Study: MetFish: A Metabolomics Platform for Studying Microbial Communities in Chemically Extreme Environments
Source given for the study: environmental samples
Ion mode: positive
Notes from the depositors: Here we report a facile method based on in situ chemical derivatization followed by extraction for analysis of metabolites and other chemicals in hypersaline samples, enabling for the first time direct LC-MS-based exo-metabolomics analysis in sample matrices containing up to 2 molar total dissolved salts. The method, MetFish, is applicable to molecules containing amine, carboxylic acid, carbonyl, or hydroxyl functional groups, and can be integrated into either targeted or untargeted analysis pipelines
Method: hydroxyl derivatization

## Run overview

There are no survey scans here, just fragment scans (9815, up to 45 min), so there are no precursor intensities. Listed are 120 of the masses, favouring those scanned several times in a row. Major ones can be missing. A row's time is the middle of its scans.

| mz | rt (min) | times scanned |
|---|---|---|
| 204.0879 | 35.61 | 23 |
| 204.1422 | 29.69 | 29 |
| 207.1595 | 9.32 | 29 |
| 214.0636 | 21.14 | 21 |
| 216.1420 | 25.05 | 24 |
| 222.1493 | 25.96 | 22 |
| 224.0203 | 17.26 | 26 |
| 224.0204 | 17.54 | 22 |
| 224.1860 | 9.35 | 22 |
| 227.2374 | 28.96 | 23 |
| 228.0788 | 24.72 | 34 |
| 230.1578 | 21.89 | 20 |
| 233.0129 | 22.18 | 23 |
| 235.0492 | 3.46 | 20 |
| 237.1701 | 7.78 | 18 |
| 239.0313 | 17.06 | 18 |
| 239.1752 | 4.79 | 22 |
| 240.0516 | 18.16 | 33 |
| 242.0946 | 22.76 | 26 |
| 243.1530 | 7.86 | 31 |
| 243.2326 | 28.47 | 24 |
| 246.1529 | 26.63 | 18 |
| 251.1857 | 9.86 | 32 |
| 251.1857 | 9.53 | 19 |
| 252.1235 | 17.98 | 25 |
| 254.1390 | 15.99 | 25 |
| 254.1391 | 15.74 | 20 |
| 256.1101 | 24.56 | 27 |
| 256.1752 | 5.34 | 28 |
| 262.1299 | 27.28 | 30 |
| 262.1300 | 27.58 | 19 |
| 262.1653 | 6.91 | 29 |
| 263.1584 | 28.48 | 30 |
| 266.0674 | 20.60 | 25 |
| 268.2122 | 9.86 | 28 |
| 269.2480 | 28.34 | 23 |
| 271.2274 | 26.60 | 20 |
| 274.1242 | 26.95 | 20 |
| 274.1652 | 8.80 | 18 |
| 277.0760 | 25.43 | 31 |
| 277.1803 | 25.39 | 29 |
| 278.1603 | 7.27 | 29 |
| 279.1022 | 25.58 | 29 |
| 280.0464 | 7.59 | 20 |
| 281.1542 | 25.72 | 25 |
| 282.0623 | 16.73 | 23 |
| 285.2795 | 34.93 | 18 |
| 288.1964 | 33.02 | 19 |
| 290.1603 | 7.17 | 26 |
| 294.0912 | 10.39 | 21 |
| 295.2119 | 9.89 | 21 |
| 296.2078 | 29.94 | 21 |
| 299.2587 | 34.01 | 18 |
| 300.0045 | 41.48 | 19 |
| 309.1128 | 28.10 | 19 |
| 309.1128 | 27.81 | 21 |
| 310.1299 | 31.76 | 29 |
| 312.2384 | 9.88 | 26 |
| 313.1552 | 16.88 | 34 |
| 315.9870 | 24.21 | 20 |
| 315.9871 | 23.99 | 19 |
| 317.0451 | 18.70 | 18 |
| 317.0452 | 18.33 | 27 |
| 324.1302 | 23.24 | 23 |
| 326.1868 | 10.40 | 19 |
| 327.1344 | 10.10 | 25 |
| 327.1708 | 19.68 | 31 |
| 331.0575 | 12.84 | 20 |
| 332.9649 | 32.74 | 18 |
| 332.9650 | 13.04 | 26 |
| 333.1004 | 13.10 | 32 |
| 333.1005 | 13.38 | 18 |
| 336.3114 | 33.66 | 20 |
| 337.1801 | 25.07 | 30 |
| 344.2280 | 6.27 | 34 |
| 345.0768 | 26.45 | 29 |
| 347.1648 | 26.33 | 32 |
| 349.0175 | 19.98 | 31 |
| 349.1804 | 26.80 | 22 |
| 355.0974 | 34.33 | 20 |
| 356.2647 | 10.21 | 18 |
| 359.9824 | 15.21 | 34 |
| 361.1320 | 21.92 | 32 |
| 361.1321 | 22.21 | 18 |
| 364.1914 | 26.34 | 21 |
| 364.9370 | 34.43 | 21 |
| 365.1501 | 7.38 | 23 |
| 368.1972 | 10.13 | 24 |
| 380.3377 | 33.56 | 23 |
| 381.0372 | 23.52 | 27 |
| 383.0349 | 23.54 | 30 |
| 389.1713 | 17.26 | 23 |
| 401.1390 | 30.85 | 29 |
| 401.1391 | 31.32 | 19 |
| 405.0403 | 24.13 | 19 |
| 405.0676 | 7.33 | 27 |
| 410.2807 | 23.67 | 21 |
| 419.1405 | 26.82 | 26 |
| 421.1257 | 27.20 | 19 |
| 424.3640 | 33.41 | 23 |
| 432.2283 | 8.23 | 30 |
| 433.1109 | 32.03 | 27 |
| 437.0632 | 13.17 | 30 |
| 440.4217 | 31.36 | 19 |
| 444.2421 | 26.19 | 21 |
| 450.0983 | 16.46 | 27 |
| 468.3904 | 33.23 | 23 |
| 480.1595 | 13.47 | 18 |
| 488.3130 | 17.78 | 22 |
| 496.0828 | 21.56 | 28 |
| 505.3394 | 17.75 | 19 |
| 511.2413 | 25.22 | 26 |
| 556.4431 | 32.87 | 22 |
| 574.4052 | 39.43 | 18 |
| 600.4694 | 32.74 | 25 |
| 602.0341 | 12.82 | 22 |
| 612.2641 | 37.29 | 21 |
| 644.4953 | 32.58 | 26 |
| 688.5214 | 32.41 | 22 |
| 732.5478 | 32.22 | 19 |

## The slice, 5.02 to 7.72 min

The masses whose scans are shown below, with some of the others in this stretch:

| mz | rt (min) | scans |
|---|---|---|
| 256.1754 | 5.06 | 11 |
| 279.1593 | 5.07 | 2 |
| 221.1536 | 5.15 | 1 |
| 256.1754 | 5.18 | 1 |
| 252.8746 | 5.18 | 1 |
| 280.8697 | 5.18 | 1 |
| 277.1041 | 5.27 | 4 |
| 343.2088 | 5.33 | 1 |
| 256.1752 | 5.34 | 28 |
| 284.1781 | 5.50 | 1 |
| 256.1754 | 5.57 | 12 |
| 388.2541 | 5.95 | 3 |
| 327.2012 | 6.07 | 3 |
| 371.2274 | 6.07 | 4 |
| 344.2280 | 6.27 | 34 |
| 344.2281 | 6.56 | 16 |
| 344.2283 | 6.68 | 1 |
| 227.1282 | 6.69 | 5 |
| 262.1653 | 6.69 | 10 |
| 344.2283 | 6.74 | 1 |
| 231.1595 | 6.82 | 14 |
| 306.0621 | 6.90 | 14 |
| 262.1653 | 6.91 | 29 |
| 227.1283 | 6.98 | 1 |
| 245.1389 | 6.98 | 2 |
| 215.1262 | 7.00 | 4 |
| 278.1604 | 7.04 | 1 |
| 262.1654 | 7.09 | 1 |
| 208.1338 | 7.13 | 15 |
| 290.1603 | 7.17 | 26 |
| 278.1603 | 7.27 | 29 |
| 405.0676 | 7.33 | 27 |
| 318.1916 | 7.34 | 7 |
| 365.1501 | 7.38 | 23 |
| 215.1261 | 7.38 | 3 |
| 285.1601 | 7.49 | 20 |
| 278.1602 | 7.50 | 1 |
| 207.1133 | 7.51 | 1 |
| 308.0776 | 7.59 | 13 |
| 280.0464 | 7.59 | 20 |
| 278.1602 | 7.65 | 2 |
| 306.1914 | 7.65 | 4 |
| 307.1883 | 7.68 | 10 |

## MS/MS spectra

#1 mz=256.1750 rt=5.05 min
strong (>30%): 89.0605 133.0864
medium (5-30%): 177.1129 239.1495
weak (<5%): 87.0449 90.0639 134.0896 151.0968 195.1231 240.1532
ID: pentaethylene glycol, OCCOCCOCCOCCOCCO; C10H22O6, [M+NH4]+. No standard was run. Class: Organooxygen compounds.
Ranked candidates for C10H22O6 [M+NH4]+: pentaethylene glycol, OCCOCCOCCOCCOCCO 0.91; other 0.09

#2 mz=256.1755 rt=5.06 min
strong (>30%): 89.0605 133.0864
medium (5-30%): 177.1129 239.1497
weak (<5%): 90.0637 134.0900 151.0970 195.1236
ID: pentaethylene glycol, OCCOCCOCCOCCOCCO; C10H22O6, [M+NH4]+. No standard was run. Class: Organooxygen compounds.
Ranked candidates for C10H22O6 [M+NH4]+: pentaethylene glycol, OCCOCCOCCOCCOCCO 0.91; other 0.09

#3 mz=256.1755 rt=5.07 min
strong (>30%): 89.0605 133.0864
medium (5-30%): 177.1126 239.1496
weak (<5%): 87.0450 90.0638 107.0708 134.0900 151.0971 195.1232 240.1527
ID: pentaethylene glycol, OCCOCCOCCOCCOCCO; C10H22O6, [M+NH4]+. No standard was run.
Ranked candidates for C10H22O6 [M+NH4]+: pentaethylene glycol, OCCOCCOCCOCCOCCO 0.91; other 0.09

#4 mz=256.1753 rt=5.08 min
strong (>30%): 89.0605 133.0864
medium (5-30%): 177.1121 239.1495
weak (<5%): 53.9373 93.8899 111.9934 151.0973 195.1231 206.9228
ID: pentaethylene glycol, OCCOCCOCCOCCOCCO; C10H22O6, [M+NH4]+. No standard was run. Class: Organooxygen compounds.
Ranked candidates for C10H22O6 [M+NH4]+: pentaethylene glycol, OCCOCCOCCOCCOCCO 0.91; other 0.09

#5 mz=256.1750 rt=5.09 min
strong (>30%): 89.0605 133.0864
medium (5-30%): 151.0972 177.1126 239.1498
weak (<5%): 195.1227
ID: pentaethylene glycol, OCCOCCOCCOCCOCCO; C10H22O6, [M+NH4]+. No standard was run. Class: Organooxygen compounds.
Ranked candidates for C10H22O6 [M+NH4]+: pentaethylene glycol, OCCOCCOCCOCCOCCO 0.91; other 0.09

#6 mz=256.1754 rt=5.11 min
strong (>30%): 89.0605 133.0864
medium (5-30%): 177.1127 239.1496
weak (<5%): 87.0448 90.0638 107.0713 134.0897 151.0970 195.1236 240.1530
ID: pentaethylene glycol, OCCOCCOCCOCCOCCO; C10H22O6, [M+NH4]+. No standard was run. Class: Organooxygen compounds.
Ranked candidates for C10H22O6 [M+NH4]+: pentaethylene glycol, OCCOCCOCCOCCOCCO 0.91; other 0.09

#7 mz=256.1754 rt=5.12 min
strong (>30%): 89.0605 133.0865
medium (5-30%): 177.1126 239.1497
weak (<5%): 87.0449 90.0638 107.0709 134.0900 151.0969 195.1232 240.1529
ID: pentaethylene glycol, OCCOCCOCCOCCOCCO; C10H22O6, [M+NH4]+. No standard was run.
Ranked candidates for C10H22O6 [M+NH4]+: pentaethylene glycol, OCCOCCOCCOCCOCCO 0.91; other 0.09

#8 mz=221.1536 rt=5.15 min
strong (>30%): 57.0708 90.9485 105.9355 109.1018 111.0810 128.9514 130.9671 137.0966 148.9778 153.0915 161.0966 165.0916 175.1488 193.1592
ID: Composition C14H21O2+; not identified further.

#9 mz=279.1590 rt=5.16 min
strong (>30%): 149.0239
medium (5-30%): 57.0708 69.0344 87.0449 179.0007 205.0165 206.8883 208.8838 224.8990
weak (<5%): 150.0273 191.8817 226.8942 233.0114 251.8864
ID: Likely formula C16H22O4 ([M+H]+, ion C16H23O4+). Class: Benzene and substituted derivatives. A better scan would help confirm this.

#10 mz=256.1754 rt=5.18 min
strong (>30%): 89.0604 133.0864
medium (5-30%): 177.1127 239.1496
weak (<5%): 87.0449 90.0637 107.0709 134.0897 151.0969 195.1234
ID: pentaethylene glycol, OCCOCCOCCOCCOCCO; C10H22O6, [M+NH4]+. No standard was run. Class: Organooxygen compounds.
Ranked candidates for C10H22O6 [M+NH4]+: pentaethylene glycol, OCCOCCOCCOCCOCCO 0.91; other 0.09

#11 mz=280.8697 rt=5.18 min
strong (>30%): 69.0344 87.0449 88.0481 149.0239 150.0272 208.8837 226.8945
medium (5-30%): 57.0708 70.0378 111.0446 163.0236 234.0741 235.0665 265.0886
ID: Small ions: 69.0344 C4H5O+, 57.0708 C4H9+.

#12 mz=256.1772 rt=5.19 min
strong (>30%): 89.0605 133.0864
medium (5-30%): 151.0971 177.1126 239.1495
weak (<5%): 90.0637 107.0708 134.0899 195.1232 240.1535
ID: pentaethylene glycol, OCCOCCOCCOCCOCCO; C10H22O6, [M+NH4]+. No standard was run. Class: Organooxygen compounds.
Ranked candidates for C10H22O6 [M+NH4]+: pentaethylene glycol, OCCOCCOCCOCCOCCO 0.91; other 0.09

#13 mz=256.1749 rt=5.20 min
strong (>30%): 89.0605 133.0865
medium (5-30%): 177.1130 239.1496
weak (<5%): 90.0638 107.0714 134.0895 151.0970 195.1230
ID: pentaethylene glycol, OCCOCCOCCOCCOCCO; C10H22O6, [M+NH4]+. No standard was run. Class: Organooxygen compounds.
Ranked candidates for C10H22O6 [M+NH4]+: pentaethylene glycol, OCCOCCOCCOCCOCCO 0.91; other 0.09

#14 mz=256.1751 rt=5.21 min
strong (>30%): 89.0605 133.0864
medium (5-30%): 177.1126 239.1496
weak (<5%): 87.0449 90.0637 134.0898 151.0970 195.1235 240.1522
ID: pentaethylene glycol, OCCOCCOCCOCCOCCO; C10H22O6, [M+NH4]+. No standard was run. Class: Organooxygen compounds.
Ranked candidates for C10H22O6 [M+NH4]+: pentaethylene glycol, OCCOCCOCCOCCOCCO 0.91; other 0.09

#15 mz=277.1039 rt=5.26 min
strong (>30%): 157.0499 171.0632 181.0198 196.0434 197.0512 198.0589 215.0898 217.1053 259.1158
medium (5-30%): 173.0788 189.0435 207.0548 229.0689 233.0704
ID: Appears at about the same time as scan 12, and together they fit one molecule, C10H22O6, as [M+NH4]+ there and [M+K]+ here. Without that clue: Unassigned.

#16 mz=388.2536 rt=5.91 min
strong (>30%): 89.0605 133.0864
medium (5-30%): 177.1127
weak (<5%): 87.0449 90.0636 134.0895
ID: Likely Octaethylene glycol, OCCOCCOCCOCCOCCOCCOCCOCCO (C16H34O9, [M+NH4]+).
Ranked candidates for C16H34O9 [M+NH4]+: Octaethylene glycol, OCCOCCOCCOCCOCCOCCOCCOCCO 0.86; other 0.14

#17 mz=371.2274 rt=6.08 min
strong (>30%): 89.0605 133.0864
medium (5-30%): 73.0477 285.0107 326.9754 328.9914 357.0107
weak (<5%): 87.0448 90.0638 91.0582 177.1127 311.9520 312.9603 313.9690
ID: [M+H]+ of C16H34O9; probably Octaethylene glycol, OCCOCCOCCOCCOCCOCCOCCOCCO or a near isomer. Class: Organooxygen compounds.
Ranked candidates for C16H34O9 [M+H]+: Octaethylene glycol, OCCOCCOCCOCCOCCOCCOCCOCCO 0.38; other 0.62

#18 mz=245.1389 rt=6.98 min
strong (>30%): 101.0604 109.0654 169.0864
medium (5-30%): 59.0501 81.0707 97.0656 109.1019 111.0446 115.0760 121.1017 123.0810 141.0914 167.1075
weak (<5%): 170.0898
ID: Composition C12H21O5+; not identified further.

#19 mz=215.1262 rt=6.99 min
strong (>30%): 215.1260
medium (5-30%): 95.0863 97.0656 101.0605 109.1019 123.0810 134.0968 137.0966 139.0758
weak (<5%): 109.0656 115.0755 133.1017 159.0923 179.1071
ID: Small ions: 134.0968 C9H12N+.

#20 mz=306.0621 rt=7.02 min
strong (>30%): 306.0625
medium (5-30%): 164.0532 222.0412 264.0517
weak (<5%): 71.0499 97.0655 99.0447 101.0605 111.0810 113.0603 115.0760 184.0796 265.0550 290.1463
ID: Ion formula probably C15H16NO2S2+.
Ranked candidates for C15H15NO2S2 [M+H]+: CC(=O)C(C(C)=O)=C1SC=C(N(C)c2ccccc2)S1 (in silico) 0.17; other 0.83

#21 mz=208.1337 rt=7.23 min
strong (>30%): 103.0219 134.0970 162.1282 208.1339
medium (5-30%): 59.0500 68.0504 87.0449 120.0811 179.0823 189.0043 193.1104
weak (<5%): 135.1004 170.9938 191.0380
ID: Composition C12H18NO2+; not identified further.

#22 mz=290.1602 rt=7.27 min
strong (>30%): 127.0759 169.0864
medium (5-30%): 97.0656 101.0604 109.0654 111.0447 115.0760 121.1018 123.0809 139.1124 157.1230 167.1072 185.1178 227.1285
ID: Composition C13H24NO6+; not identified further.

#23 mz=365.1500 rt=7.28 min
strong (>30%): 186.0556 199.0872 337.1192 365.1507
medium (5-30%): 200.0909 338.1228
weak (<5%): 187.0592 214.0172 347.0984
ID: Likely formula C21H20N2O4 ([M+H]+, ion C21H21N2O4+). Class: Benzene and substituted derivatives.

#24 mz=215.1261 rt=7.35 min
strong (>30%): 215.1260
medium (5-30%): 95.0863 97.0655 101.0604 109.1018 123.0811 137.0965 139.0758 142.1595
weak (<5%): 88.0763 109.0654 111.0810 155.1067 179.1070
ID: Ion formula probably C9H20NaO4+. This ion alone may not settle the call.

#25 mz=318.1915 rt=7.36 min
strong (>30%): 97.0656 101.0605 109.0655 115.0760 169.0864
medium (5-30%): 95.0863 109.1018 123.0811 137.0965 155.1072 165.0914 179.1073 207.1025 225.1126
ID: Likely formula C15H24O6 ([M+NH4]+, ion C15H28NO6+).

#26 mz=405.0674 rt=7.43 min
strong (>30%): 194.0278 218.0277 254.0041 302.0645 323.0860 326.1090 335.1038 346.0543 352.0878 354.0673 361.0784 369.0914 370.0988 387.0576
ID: Likely formula C19H17ClN2O4S ([M+H]+, ion C19H18ClN2O4S+).

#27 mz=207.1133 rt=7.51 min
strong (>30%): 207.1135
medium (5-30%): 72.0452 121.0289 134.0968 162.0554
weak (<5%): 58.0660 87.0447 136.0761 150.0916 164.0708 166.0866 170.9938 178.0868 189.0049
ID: Likely formula C11H14N2O2 ([M+H]+, ion C11H15N2O2+).

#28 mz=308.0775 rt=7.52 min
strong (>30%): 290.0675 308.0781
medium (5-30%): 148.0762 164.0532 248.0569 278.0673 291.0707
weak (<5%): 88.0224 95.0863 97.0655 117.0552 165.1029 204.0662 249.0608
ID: Formula C14H13NO7 ([M+H]+), rings plus double bonds: 9. No structure assigned.

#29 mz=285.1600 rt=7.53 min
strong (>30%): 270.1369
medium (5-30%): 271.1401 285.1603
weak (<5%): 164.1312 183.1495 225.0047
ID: Likely formula C17H20N2O2 ([M+H]+, ion C17H21N2O2+).

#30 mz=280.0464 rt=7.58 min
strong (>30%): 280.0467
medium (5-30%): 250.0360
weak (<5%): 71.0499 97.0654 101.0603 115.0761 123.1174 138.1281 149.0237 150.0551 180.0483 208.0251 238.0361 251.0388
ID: Losses from the precursor: CH2O to 250.0360, C2H2O to 238.0361. Small ions: 71.0499 C4H7O+.

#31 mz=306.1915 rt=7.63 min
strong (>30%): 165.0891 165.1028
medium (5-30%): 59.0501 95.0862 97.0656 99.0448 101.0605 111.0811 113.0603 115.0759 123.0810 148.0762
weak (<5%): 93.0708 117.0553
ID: Ion formula probably C14H28NO6+. A better scan would help confirm this. Much of the strong signal is not assigned to this ion.

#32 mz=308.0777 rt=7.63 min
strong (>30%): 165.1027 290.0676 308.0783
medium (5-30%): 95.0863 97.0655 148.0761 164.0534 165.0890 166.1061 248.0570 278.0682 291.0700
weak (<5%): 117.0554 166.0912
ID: Losses from the precursor: H2O to 290.0676, C2H4O2 to 248.0570. Small ions: 97.0655 C6H9O+, 95.0863 C7H11+.

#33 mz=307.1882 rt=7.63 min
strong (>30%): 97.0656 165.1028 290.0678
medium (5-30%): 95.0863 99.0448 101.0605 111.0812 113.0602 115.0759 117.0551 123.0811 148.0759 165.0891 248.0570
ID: Ion formula probably C16H28NaO4+. The call may need more than this one scan. Much of the strong signal is not assigned to this ion.

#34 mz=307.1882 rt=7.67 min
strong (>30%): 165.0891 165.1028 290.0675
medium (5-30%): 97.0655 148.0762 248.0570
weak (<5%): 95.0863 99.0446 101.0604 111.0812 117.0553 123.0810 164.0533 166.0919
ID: Ion formula probably C16H28NaO4+.

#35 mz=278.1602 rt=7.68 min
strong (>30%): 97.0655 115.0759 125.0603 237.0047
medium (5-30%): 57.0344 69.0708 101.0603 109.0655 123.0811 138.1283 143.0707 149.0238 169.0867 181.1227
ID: Likely formula C12H20O6 ([M+NH4]+, ion C12H24NO6+).

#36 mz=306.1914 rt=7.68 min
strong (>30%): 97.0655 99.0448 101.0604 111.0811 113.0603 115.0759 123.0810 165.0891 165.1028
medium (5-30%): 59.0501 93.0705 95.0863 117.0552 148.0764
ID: Ion formula probably C14H28NO6+.

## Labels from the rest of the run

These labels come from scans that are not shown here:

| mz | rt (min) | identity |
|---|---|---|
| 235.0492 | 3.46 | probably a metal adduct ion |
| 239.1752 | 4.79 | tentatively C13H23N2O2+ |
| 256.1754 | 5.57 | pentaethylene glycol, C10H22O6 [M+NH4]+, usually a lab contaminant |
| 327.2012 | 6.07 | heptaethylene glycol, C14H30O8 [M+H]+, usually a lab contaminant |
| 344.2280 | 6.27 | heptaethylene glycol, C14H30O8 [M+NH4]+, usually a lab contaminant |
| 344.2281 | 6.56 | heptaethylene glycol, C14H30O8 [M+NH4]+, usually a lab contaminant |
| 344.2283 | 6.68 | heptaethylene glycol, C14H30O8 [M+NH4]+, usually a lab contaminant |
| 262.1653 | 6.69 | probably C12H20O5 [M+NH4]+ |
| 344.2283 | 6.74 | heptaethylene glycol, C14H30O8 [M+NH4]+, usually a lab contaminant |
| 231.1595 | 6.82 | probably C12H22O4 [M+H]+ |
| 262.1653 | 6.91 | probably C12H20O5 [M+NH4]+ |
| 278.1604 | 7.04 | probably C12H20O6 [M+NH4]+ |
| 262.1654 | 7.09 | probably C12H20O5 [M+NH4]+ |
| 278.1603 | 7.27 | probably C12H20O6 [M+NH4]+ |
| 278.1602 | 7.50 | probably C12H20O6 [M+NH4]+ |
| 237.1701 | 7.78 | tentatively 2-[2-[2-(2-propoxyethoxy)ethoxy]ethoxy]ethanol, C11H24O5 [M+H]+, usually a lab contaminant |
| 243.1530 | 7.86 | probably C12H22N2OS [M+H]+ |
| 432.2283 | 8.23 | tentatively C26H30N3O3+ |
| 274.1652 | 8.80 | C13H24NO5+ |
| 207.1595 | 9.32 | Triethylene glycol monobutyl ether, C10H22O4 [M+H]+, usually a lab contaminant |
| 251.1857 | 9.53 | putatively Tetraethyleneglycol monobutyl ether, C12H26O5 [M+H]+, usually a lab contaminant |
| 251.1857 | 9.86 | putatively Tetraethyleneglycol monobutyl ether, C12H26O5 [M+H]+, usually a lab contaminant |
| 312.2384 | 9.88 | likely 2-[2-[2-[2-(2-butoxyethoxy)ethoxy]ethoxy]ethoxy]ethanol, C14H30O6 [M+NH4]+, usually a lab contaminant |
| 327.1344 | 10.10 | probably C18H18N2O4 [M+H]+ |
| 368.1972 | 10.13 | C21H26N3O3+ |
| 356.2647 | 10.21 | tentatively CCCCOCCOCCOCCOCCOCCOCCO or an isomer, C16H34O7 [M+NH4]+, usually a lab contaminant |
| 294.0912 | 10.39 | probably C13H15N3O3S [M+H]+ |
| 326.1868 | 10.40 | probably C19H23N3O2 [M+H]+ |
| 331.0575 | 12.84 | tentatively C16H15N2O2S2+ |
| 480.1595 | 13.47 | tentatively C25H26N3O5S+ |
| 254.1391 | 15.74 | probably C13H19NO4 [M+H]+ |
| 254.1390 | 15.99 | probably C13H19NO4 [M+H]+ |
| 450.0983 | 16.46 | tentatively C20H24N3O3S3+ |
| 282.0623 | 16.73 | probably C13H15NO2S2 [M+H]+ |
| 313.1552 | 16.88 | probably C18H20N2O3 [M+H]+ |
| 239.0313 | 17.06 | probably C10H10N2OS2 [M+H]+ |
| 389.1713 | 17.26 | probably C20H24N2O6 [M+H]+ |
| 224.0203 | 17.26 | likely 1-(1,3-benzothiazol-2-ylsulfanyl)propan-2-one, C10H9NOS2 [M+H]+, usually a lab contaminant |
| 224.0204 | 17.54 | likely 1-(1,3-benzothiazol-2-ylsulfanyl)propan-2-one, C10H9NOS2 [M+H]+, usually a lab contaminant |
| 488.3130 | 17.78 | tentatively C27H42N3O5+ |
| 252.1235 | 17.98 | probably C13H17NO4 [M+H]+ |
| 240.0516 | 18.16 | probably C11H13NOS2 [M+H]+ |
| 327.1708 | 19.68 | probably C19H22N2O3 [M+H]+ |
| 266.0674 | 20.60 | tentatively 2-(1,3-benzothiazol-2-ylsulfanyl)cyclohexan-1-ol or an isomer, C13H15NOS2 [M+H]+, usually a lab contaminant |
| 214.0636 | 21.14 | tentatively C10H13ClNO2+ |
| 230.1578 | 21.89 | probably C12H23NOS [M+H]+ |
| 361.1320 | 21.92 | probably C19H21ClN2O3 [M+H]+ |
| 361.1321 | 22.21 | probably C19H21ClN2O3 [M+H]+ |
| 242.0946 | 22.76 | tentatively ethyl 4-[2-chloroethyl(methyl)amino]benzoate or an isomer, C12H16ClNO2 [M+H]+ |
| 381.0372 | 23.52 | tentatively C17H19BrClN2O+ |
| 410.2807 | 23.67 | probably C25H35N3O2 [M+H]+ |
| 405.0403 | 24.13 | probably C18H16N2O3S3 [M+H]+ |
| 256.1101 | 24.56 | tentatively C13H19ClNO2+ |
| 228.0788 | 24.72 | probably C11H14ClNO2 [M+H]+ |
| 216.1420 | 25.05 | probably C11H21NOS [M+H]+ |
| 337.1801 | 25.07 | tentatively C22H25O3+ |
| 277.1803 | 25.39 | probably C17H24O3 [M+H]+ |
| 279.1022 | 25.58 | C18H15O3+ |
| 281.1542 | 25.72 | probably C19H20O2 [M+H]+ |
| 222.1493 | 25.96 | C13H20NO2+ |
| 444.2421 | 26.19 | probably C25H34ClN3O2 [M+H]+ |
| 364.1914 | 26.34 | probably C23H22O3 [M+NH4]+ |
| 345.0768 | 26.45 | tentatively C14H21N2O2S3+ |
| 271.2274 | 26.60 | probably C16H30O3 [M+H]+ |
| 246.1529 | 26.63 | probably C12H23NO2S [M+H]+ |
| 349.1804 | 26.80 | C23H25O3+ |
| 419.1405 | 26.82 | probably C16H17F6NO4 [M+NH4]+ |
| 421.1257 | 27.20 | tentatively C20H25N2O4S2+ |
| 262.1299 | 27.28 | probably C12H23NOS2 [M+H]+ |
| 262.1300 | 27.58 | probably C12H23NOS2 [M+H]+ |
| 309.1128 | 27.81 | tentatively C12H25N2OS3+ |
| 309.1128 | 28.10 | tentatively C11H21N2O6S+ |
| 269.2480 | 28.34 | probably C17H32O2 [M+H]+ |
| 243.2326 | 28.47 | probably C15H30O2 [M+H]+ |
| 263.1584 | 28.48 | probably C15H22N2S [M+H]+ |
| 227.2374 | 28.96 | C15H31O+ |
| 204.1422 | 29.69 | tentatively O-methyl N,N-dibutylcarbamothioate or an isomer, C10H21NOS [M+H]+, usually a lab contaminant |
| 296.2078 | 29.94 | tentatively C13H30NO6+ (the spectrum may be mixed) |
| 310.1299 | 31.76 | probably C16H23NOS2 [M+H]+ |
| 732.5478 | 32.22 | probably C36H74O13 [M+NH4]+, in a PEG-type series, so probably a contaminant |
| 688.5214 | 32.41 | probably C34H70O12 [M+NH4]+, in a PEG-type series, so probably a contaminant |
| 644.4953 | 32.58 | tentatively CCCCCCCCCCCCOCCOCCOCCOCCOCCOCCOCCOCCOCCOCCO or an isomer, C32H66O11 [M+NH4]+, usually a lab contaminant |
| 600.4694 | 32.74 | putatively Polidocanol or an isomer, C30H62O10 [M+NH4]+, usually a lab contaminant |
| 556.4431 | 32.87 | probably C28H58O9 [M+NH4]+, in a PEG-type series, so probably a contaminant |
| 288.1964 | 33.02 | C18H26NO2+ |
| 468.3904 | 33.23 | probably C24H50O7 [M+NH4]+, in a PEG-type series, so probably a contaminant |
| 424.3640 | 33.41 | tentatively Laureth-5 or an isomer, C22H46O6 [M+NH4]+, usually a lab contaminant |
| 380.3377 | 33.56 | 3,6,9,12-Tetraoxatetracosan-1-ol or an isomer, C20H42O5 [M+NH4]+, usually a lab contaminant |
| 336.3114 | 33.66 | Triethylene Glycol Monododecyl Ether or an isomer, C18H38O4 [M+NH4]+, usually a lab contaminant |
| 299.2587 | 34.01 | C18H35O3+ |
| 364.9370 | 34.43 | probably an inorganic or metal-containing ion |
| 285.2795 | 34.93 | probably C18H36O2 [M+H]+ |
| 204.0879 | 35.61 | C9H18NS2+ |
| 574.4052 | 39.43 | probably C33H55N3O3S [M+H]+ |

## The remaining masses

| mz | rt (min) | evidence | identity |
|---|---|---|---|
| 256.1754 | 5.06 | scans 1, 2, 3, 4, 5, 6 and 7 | pentaethylene glycol, C10H22O6 [M+NH4]+, usually a lab contaminant |
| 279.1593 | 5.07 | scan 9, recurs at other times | probably C16H22O4 [M+H]+ (perhaps background, or a peak's tail) |
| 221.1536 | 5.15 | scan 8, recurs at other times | C14H21O2+ (perhaps background, or a peak's tail) |
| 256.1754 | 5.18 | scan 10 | pentaethylene glycol, C10H22O6 [M+NH4]+, usually a lab contaminant |
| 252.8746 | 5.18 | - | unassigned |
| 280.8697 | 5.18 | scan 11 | unassigned |
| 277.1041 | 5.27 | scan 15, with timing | probably [M+K]+ of the molecule that gives 256.1752 (pentaethylene glycol), usually a lab contaminant |
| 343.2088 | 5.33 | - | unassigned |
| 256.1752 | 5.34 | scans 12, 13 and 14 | pentaethylene glycol, C10H22O6 [M+NH4]+, usually a lab contaminant |
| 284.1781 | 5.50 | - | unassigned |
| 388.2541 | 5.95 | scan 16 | likely Octaethylene glycol, C16H34O9 [M+NH4]+, usually a lab contaminant |
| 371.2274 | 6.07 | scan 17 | likely Octaethylene glycol or an isomer, C16H34O9 [M+H]+, usually a lab contaminant |
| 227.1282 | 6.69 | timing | probably [M+H-H2O]+ of the molecule that gives 262.1653 (C12H20O5) |
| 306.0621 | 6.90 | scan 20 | tentatively C15H16NO2S2+ |
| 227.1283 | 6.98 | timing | probably [M+H-H2O]+ of the molecule that gives 262.1653 (C12H20O5) |
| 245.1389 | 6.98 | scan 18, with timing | probably [M+H]+ of the molecule that gives 262.1653 (C12H20O5) |
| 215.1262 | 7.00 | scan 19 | unassigned |
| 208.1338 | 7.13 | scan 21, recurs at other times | C12H18NO2+ (perhaps background, or a peak's tail) |
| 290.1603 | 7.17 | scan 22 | C13H24NO6+ |
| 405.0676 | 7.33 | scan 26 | probably C19H17ClN2O4S [M+H]+ |
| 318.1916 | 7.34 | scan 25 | probably C15H24O6 [M+NH4]+ |
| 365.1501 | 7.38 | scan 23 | probably C21H20N2O4 [M+H]+ |
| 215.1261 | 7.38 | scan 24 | tentatively C9H20NaO4+ |
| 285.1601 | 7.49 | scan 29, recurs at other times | probably C17H20N2O2 [M+H]+ (perhaps background, or a peak's tail) |
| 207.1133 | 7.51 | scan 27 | probably C11H14N2O2 [M+H]+ |
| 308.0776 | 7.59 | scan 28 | probably C14H13NO7 [M+H]+ |
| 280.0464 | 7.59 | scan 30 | unassigned |
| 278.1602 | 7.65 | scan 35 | probably C12H20O6 [M+NH4]+ |
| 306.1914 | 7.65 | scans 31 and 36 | tentatively C14H28NO6+ (the spectrum may be mixed) |
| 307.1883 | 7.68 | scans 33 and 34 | tentatively C16H28NaO4+ (the spectrum may be mixed) |
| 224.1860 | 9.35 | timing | probably [M+NH4]+ of the molecule that gives 207.1595 (Triethylene glycol monobutyl ether), usually a lab contaminant |
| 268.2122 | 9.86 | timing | probably [M+NH4]+ of the molecule that gives 251.1857 (putatively Tetraethyleneglycol monobutyl ether), usually a lab contaminant |
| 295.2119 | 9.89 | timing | probably [M+H]+ of the molecule that gives 312.2384 (C14H30O6), usually a lab contaminant |
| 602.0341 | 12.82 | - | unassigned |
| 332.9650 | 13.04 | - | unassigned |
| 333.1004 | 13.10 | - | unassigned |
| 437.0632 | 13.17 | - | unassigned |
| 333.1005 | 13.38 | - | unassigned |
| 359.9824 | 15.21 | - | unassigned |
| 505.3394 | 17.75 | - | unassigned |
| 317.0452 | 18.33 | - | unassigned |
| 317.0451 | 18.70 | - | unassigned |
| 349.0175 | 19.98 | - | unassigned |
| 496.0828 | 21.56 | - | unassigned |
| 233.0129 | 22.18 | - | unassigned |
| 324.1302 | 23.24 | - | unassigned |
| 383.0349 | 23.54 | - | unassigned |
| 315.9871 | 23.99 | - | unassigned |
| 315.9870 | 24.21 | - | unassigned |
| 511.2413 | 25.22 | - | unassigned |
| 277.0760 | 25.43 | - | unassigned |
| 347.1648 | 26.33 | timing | probably [M+H]+ of the molecule that gives 364.1914 (C23H22O3) |
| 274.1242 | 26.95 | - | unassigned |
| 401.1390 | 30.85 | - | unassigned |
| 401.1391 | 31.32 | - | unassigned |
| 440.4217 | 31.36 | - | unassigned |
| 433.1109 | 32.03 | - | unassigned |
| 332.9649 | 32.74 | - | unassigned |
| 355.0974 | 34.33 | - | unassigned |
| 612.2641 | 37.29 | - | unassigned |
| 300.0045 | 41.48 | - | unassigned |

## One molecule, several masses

- At 5.34 min, 2 masses probably come from one molecule, pentaethylene glycol (C10H22O6), usually a lab contaminant: 256.1752 [M+NH4]+ and 277.1041 [M+K]+.
- At 6.69 min, 2 masses probably come from one molecule, C12H20O5: 262.1653 [M+NH4]+ and 227.1282 [M+H-H2O]+.
- At 6.91 min, 3 masses probably come from one molecule, C12H20O5: 262.1653 [M+NH4]+, 245.1389 [M+H]+ and 227.1283 [M+H-H2O]+.
- At 9.32 min, 2 masses probably come from one molecule, Triethylene glycol monobutyl ether (C10H22O4), usually a lab contaminant: 207.1595 [M+H]+ and 224.1860 [M+NH4]+.
- At 9.86 min, 2 masses probably come from one molecule, putatively Tetraethyleneglycol monobutyl ether (C12H26O5), usually a lab contaminant: 251.1857 [M+H]+ and 268.2122 [M+NH4]+.
- At 9.88 min, 2 masses probably come from one molecule, likely 2-[2-[2-[2-(2-butoxyethoxy)ethoxy]ethoxy]ethoxy]ethanol (C14H30O6), usually a lab contaminant: 312.2384 [M+NH4]+ and 295.2119 [M+H]+.
- At 26.34 min, 2 masses probably come from one molecule, C23H22O3: 364.1914 [M+NH4]+ and 347.1648 [M+H]+.